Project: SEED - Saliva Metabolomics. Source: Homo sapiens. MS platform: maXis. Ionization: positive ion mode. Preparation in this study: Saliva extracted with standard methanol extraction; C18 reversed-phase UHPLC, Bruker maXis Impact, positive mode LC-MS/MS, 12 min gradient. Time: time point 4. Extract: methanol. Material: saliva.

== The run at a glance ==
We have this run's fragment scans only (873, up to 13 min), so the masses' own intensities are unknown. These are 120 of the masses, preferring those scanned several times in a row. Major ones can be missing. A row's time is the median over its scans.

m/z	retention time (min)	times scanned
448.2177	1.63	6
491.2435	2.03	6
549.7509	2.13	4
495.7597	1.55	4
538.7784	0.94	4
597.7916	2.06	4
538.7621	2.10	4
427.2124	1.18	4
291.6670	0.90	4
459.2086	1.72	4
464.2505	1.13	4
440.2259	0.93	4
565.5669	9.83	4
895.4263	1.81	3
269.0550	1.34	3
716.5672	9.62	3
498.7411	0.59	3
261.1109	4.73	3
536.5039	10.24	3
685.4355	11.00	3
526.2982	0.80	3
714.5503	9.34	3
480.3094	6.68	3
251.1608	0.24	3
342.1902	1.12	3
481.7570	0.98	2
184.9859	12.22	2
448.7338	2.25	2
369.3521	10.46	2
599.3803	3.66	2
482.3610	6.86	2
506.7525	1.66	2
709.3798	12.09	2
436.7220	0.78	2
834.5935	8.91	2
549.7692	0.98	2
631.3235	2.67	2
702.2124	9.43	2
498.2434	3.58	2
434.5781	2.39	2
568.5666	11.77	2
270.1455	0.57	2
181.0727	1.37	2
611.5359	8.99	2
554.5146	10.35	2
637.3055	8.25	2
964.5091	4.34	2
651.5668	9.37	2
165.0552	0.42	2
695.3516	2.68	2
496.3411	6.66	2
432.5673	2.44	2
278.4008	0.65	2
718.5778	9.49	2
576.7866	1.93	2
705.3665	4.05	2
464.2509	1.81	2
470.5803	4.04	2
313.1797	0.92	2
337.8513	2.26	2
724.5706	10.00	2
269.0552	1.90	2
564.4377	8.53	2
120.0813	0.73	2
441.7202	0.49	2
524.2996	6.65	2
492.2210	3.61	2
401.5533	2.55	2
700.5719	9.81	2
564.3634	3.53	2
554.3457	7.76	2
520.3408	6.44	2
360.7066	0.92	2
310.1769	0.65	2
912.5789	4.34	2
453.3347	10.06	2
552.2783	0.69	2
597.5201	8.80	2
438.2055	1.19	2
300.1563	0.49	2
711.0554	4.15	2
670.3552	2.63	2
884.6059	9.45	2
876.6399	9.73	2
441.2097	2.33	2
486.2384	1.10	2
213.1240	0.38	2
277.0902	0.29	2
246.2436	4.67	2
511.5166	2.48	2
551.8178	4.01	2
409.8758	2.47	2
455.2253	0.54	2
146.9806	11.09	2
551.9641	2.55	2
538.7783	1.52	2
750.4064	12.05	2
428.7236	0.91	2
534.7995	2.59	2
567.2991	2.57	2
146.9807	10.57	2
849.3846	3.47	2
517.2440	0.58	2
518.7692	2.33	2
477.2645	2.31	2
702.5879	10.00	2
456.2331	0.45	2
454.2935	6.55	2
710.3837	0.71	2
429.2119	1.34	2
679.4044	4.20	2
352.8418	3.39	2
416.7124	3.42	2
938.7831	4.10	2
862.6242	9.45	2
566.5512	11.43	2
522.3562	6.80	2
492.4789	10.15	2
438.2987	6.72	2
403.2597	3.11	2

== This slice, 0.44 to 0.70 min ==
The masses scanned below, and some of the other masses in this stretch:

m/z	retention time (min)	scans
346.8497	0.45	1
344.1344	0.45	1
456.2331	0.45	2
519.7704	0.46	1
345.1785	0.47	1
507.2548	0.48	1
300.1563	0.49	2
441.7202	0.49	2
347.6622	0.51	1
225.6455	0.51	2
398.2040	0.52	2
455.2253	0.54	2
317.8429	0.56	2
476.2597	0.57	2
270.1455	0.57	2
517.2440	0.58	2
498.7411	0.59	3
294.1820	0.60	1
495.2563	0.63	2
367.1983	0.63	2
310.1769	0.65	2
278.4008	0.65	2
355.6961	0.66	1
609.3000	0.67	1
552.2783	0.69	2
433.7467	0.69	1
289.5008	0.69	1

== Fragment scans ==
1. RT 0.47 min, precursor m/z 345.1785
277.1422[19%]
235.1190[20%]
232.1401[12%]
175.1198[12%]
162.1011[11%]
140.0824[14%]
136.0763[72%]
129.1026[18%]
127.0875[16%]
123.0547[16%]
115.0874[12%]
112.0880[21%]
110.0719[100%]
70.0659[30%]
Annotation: Tentatively Glycyl-L-proline, NCC(=O)N1CCCC1C(=O)O or a related isomer (C7H12N2O3, [2M+H]+). This ion alone may not settle the call. (p = 0.53).
Fragment ions: 70.0659: C4H8N+; 110.0719: C5H8N3+; 112.0880: C5H10N3+; 115.0874: C5H11N2O+; 127.0875: C6H11N2O+; 129.1026: C6H13N2O+; 136.0763: C8H10NO+; 140.0824: C6H10N3O+; 175.1198: C6H15N4O2+; 277.1422: C11H21N2O6+ (C3H4N2 lost)

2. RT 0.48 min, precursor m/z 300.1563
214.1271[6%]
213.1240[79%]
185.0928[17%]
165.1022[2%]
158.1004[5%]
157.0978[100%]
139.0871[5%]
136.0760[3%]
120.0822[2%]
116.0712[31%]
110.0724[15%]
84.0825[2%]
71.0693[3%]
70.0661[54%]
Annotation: [M+H]+ of C13H21N3O5; probably Ser-Pro-Pro, NC(CO)C(=O)N1CCCC1C(=O)N1CCCC1C(=O)O or a near isomer. (p = 0.77).
Fragment ions: 70.0661: C4H8N+; 110.0724: C5H8N3+; 116.0712: C5H10NO2+; 139.0871: C7H11N2O+; 157.0978: C7H13N2O2+; 185.0928: C8H13N2O3+; 213.1240: C10H17N2O3+ (C3H5NO2 lost)

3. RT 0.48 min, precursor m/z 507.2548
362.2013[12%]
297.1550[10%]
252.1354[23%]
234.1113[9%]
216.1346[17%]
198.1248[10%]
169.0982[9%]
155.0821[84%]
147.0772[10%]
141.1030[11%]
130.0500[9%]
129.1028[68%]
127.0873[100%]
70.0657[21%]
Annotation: By mass alone: 130.0500 C5H8NO3+, 70.0657 C4H8N+. Commonly read as 70.0657 (proline immonium), though other structures fit.

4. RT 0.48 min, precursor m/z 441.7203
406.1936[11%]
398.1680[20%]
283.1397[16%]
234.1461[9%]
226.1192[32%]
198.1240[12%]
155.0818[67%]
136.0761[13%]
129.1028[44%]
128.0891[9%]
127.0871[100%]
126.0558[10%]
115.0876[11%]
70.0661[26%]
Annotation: By mass alone: 115.0876 C5H11N2O+, 70.0661 C4H8N+. Commonly read as 70.0661 (proline immonium), though other structures fit.

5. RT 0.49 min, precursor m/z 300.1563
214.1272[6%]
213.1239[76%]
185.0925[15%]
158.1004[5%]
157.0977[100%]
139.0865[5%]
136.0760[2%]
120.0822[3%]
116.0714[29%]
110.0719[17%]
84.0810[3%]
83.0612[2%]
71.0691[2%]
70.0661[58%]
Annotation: [M+H]+ of C13H21N3O5; probably Ser-Pro-Pro, NC(CO)C(=O)N1CCCC1C(=O)N1CCCC1C(=O)O or a near isomer. (p = 0.77).
Fragment ions: 70.0661: C4H8N+; 110.0719: C5H8N3+; 116.0714: C5H10NO2+; 139.0865: C7H11N2O+; 157.0977: C7H13N2O2+; 185.0925: C8H13N2O3+; 213.1239: C10H17N2O3+ (C3H5NO2 lost)

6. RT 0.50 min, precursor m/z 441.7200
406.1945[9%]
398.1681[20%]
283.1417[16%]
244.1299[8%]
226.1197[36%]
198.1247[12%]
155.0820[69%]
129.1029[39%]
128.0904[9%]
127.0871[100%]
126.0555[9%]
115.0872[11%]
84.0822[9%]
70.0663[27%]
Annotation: By mass alone: 115.0872 C5H11N2O+, 84.0822 C5H10N+, 70.0663 C4H8N+. Commonly read as 70.0663 (proline immonium), though other structures fit.

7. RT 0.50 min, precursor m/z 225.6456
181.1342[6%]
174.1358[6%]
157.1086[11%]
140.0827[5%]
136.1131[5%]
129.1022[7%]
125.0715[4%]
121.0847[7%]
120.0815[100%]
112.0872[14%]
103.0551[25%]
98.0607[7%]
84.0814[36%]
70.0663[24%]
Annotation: No confident match or formula.

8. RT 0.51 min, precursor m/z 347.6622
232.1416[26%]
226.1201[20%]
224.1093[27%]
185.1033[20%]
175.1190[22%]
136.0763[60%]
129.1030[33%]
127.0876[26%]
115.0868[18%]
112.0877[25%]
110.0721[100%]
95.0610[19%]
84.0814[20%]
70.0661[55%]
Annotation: By mass alone: 127.0876 C6H11N2O+, 115.0868 C5H11N2O+, 95.0610 C5H7N2+, 84.0814 C5H10N+, 70.0661 C4H8N+. Commonly read as 84.0814 (lysine or pipecolate immonium), 70.0661 (proline immonium), though other structures fit.

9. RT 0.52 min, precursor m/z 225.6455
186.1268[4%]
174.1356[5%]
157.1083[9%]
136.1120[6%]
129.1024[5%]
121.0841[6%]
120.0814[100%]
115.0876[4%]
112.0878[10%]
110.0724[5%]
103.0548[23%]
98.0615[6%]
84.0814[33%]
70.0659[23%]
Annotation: Unknown.

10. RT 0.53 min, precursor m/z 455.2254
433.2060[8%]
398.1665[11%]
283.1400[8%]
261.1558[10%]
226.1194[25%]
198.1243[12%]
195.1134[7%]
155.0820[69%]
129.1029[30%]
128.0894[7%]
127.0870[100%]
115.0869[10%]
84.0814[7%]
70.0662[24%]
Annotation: Ion formula probably C19H31N6O7+. (p = 0.69).
Fragment ions: 70.0662: C4H8N+; 84.0814: C5H10N+; 115.0869: C5H11N2O+; 127.0870: C6H11N2O+; 129.1029: C6H13N2O+; 155.0820: C7H11N2O2+; 195.1134: C10H15N2O2+; 198.1243: C9H16N3O2+; 226.1194: C10H16N3O3+; 261.1558: C10H21N4O4+; 283.1400: C12H19N4O4+; 398.1665: C16H24N5O7+ (C3H7N lost)

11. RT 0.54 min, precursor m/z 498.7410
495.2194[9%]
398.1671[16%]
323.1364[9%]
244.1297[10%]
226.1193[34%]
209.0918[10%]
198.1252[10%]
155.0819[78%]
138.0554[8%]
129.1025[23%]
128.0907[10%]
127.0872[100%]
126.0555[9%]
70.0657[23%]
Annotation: By mass alone: 70.0657 C4H8N+. Commonly read as 70.0657 (proline immonium), though other structures fit.

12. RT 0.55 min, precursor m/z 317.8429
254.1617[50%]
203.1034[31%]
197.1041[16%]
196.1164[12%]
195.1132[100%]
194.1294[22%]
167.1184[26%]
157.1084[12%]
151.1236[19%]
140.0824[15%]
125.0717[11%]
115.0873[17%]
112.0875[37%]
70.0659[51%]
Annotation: By mass alone: 115.0873 C5H11N2O+, 70.0659 C4H8N+. Commonly read as 70.0659 (proline immonium), though other structures fit.

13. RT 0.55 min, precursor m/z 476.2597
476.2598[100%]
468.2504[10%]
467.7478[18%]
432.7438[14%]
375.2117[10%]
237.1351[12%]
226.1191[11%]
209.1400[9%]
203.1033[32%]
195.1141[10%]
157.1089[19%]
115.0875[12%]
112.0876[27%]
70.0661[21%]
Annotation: By mass alone: 115.0875 C5H11N2O+, 70.0661 C4H8N+. Commonly read as 70.0661 (proline immonium), though other structures fit.

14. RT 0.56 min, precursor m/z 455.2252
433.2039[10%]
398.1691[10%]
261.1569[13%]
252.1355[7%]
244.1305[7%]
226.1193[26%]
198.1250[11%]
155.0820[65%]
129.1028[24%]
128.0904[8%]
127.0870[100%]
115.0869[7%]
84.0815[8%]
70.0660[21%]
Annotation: Ion formula probably C19H31N6O7+. (p = 0.69).
Fragment ions: 70.0660: C4H8N+; 84.0815: C5H10N+; 115.0869: C5H11N2O+; 127.0870: C6H11N2O+; 129.1028: C6H13N2O+; 155.0820: C7H11N2O2+; 198.1250: C9H16N3O2+; 226.1193: C10H16N3O3+; 244.1305: C10H18N3O4+; 252.1355: C12H18N3O3+; 261.1569: C10H21N4O4+; 398.1691: C16H24N5O7+ (C3H7N lost)

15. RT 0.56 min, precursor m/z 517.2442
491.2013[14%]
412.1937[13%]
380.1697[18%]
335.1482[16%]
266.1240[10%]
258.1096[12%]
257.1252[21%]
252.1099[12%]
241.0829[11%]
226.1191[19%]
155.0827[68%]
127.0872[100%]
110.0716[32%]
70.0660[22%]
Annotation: By mass alone: 70.0660 C4H8N+. Commonly read as 70.0660 (proline immonium), though other structures fit.

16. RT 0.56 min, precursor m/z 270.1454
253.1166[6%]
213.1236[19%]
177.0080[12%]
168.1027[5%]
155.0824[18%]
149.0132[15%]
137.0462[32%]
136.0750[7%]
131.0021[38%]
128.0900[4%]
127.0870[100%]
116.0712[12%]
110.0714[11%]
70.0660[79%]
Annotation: [M+H]+ of C12H19N3O4; probably Gly-Pro-Pro, NCC(=O)N1CCCC1C(=O)N1CCCC1C(=O)O or a near isomer. (p = 0.74).
Fragment ions: 70.0660: C4H8N+; 110.0714: C5H8N3+; 116.0712: C5H10NO2+; 127.0870: C6H11N2O+; 155.0824: C7H11N2O2+; 168.1027: C9H14NO2+; 213.1236: C10H17N2O3+ (C2H3NO lost)

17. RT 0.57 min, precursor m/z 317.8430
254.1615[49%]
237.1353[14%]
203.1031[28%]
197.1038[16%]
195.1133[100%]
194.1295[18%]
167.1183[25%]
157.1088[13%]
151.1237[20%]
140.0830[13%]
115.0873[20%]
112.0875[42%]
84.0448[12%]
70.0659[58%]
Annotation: By mass alone: 115.0873 C5H11N2O+, 84.0448 C4H6NO+, 70.0659 C4H8N+. Commonly read as 70.0659 (proline immonium), though other structures fit.

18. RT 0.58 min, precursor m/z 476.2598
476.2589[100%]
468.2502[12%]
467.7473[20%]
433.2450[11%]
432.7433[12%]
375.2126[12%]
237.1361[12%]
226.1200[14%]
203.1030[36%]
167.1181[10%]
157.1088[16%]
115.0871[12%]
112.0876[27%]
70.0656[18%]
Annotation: By mass alone: 115.0871 C5H11N2O+, 70.0656 C4H8N+. Commonly read as 70.0656 (proline immonium), though other structures fit.

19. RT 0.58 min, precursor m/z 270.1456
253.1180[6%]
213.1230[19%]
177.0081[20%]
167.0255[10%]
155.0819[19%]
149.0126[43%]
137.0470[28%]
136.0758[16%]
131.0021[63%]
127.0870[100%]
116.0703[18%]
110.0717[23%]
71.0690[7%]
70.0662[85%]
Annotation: [M+H]+ of C12H19N3O4; probably Gly-Pro-Pro, NCC(=O)N1CCCC1C(=O)N1CCCC1C(=O)O or a near isomer. (p = 0.73).
Fragment ions: 70.0662: C4H8N+; 110.0717: C5H8N3+; 116.0703: C5H10NO2+; 127.0870: C6H11N2O+; 136.0758: C8H10NO+; 137.0470: C7H7NO2+•; 155.0819: C7H11N2O2+; 213.1230: C10H17N2O3+ (C2H3NO lost); 253.1180: C12H17N2O4+ (NH3 lost)

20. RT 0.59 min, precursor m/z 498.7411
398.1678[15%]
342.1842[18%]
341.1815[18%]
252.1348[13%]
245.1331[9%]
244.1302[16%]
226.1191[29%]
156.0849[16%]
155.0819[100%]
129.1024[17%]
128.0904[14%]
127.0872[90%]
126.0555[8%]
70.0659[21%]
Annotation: By mass alone: 70.0659 C4H8N+. Commonly read as 70.0659 (proline immonium), though other structures fit.

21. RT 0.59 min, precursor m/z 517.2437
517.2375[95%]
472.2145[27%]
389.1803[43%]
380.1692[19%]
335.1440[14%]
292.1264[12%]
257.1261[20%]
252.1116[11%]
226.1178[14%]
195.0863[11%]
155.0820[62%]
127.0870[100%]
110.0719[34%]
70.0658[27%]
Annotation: By mass alone: 70.0658 C4H8N+. Commonly read as 70.0658 (proline immonium), though other structures fit.

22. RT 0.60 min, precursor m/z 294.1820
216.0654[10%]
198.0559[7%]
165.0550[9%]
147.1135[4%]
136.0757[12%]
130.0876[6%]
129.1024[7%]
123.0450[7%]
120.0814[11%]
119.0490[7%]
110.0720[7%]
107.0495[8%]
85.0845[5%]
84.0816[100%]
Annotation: Ion formula probably C15H24N3O3+. (p = 0.89). Class: Carboxylic acids and derivatives.
Fragment ions: 84.0816: C5H10N+; 107.0495: C7H7O+; 110.0720: C5H8N3+; 119.0490: C8H7O+; 120.0814: C8H10N+; 123.0450: C7H7O2+; 129.1024: C6H13N2O+; 130.0876: C6H12NO2+; 136.0757: C8H10NO+; 147.1135: C6H15N2O2+; 165.0550: C9H9O3+

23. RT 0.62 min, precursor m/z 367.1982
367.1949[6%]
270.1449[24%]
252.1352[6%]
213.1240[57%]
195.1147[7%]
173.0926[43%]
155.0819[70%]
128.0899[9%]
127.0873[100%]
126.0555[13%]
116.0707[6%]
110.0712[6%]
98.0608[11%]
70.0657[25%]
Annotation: Tentatively NCC(=O)N1CCCC1C(=O)N1CCCC1C(=O)N1CCCC1C(=O)O or a related isomer (C17H26N4O5, [M+H]+). (p = 0.62). Class: Polypeptides.
Fragment ions: 70.0657: C4H8N+; 98.0608: C5H8NO+; 110.0712: C5H8N3+; 116.0707: C5H10NO2+; 126.0555: C6H8NO2+; 127.0873: C6H11N2O+; 155.0819: C7H11N2O2+; 173.0926: C7H13N2O3+; 195.1147: C10H15N2O2+; 213.1240: C10H17N2O3+; 252.1352: C12H18N3O3+; 270.1449: C12H20N3O4+ (C5H7NO lost); 367.1949: precursor

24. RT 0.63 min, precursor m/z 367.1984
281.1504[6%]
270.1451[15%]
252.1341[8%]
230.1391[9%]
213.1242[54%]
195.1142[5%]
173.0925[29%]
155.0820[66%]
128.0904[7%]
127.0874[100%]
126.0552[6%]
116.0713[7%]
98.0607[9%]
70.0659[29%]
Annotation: Tentatively NCC(=O)N1CCCC1C(=O)N1CCCC1C(=O)N1CCCC1C(=O)O or a related isomer (C17H26N4O5, [M+H]+). (p = 0.63). Class: Polypeptides.
Fragment ions: 70.0659: C4H8N+; 98.0607: C5H8NO+; 116.0713: C5H10NO2+; 126.0552: C6H8NO2+; 127.0874: C6H11N2O+; 155.0820: C7H11N2O2+; 173.0925: C7H13N2O3+; 195.1142: C10H15N2O2+; 213.1242: C10H17N2O3+; 230.1391: C11H20NO4+; 252.1341: C12H18N3O3+; 270.1451: C12H20N3O4+ (C5H7NO lost); 281.1504: C14H21N2O4+ (C3H6N2O lost)

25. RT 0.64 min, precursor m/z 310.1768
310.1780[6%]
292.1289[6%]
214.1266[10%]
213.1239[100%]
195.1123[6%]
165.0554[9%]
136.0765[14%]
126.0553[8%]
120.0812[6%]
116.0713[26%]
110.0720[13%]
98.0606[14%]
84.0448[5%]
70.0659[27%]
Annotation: [M+H]+ of C15H23N3O4; probably Pro-Pro-Pro, O=C(O)C1CCCN1C(=O)C1CCCN1C(=O)C1CCCN1 or a near isomer. (p = 0.73). Class: Polypeptides.
Fragment ions: 70.0659: C4H8N+; 84.0448: C4H6NO+; 98.0606: C5H8NO+; 110.0720: C5H8N3+; 116.0713: C5H10NO2+; 120.0812: C8H10N+; 126.0553: C6H8NO2+; 136.0765: C8H10NO+; 165.0554: C9H9O3+; 195.1123: C10H15N2O2+; 213.1239: C10H17N2O3+ (C5H7NO lost); 310.1780: precursor

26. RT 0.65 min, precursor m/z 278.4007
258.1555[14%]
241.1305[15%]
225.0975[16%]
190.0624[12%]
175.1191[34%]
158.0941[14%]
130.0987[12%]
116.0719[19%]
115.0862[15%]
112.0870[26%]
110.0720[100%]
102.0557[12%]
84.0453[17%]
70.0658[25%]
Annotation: By mass alone: 70.0658 C4H8N+. Commonly read as 70.0658 (proline immonium), though other structures fit.

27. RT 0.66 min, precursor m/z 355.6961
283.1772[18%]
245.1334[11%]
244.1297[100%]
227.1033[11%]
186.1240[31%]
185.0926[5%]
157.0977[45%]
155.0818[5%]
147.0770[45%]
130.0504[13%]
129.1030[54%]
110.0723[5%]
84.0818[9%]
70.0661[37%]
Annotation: By mass alone: 130.0504 C5H8NO3+, 84.0818 C5H10N+, 70.0661 C4H8N+. Commonly read as 70.0661 (proline immonium), though other structures fit.

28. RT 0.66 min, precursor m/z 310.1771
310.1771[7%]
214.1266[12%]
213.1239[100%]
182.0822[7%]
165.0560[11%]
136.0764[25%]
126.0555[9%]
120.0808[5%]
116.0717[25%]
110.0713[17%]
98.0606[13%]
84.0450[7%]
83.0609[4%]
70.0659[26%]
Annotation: [M+H]+ of C15H23N3O4; probably Pro-Pro-Pro, O=C(O)C1CCCN1C(=O)C1CCCN1C(=O)C1CCCN1 or a near isomer. (p = 0.70). Class: Polypeptides.
Fragment ions: 70.0659: C4H8N+; 83.0609: C4H7N2+; 84.0450: C4H6NO+; 98.0606: C5H8NO+; 110.0713: C5H8N3+; 116.0717: C5H10NO2+; 120.0808: C8H10N+; 126.0555: C6H8NO2+; 136.0764: C8H10NO+; 165.0560: C9H9O3+; 182.0822: C9H12NO3+; 213.1239: C10H17N2O3+ (C5H7NO lost); 310.1771: precursor

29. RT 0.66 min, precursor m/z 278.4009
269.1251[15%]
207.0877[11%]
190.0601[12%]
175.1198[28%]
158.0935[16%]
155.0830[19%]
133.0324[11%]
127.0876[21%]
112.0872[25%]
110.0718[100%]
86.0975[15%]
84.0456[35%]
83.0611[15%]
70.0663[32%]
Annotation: By mass alone: 70.0663 C4H8N+. Commonly read as 70.0663 (proline immonium), though other structures fit.

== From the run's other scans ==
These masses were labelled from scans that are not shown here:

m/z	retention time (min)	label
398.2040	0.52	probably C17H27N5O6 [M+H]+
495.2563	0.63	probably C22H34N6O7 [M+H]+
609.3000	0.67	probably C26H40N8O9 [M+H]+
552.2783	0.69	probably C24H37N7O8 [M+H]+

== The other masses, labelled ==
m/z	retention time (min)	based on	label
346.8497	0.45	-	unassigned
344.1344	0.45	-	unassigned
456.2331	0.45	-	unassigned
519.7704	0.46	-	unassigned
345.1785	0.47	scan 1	tentatively Glycyl-L-proline or an isomer, C7H12N2O3 [2M+H]+
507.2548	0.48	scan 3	unassigned
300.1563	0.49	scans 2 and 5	likely Ser-Pro-Pro or an isomer, C13H21N3O5 [M+H]+
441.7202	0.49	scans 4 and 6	unassigned
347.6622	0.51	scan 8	unassigned
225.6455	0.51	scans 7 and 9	unassigned
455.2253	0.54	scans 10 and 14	tentatively C19H31N6O7+
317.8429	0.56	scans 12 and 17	unassigned
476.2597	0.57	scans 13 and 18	unassigned
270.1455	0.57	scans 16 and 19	likely Gly-Pro-Pro or an isomer, C12H19N3O4 [M+H]+
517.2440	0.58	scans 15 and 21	unassigned
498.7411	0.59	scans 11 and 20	unassigned
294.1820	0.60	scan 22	tentatively C15H24N3O3+
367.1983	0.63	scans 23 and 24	tentatively NCC(=O)N1CCCC1C(=O)N1CCCC1C(=O)N1CCCC1C(=O)O or an isomer, C17H26N4O5 [M+H]+
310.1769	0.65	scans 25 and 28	likely Pro-Pro-Pro or an isomer, C15H23N3O4 [M+H]+
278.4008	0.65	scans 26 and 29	unassigned
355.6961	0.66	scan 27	unassigned
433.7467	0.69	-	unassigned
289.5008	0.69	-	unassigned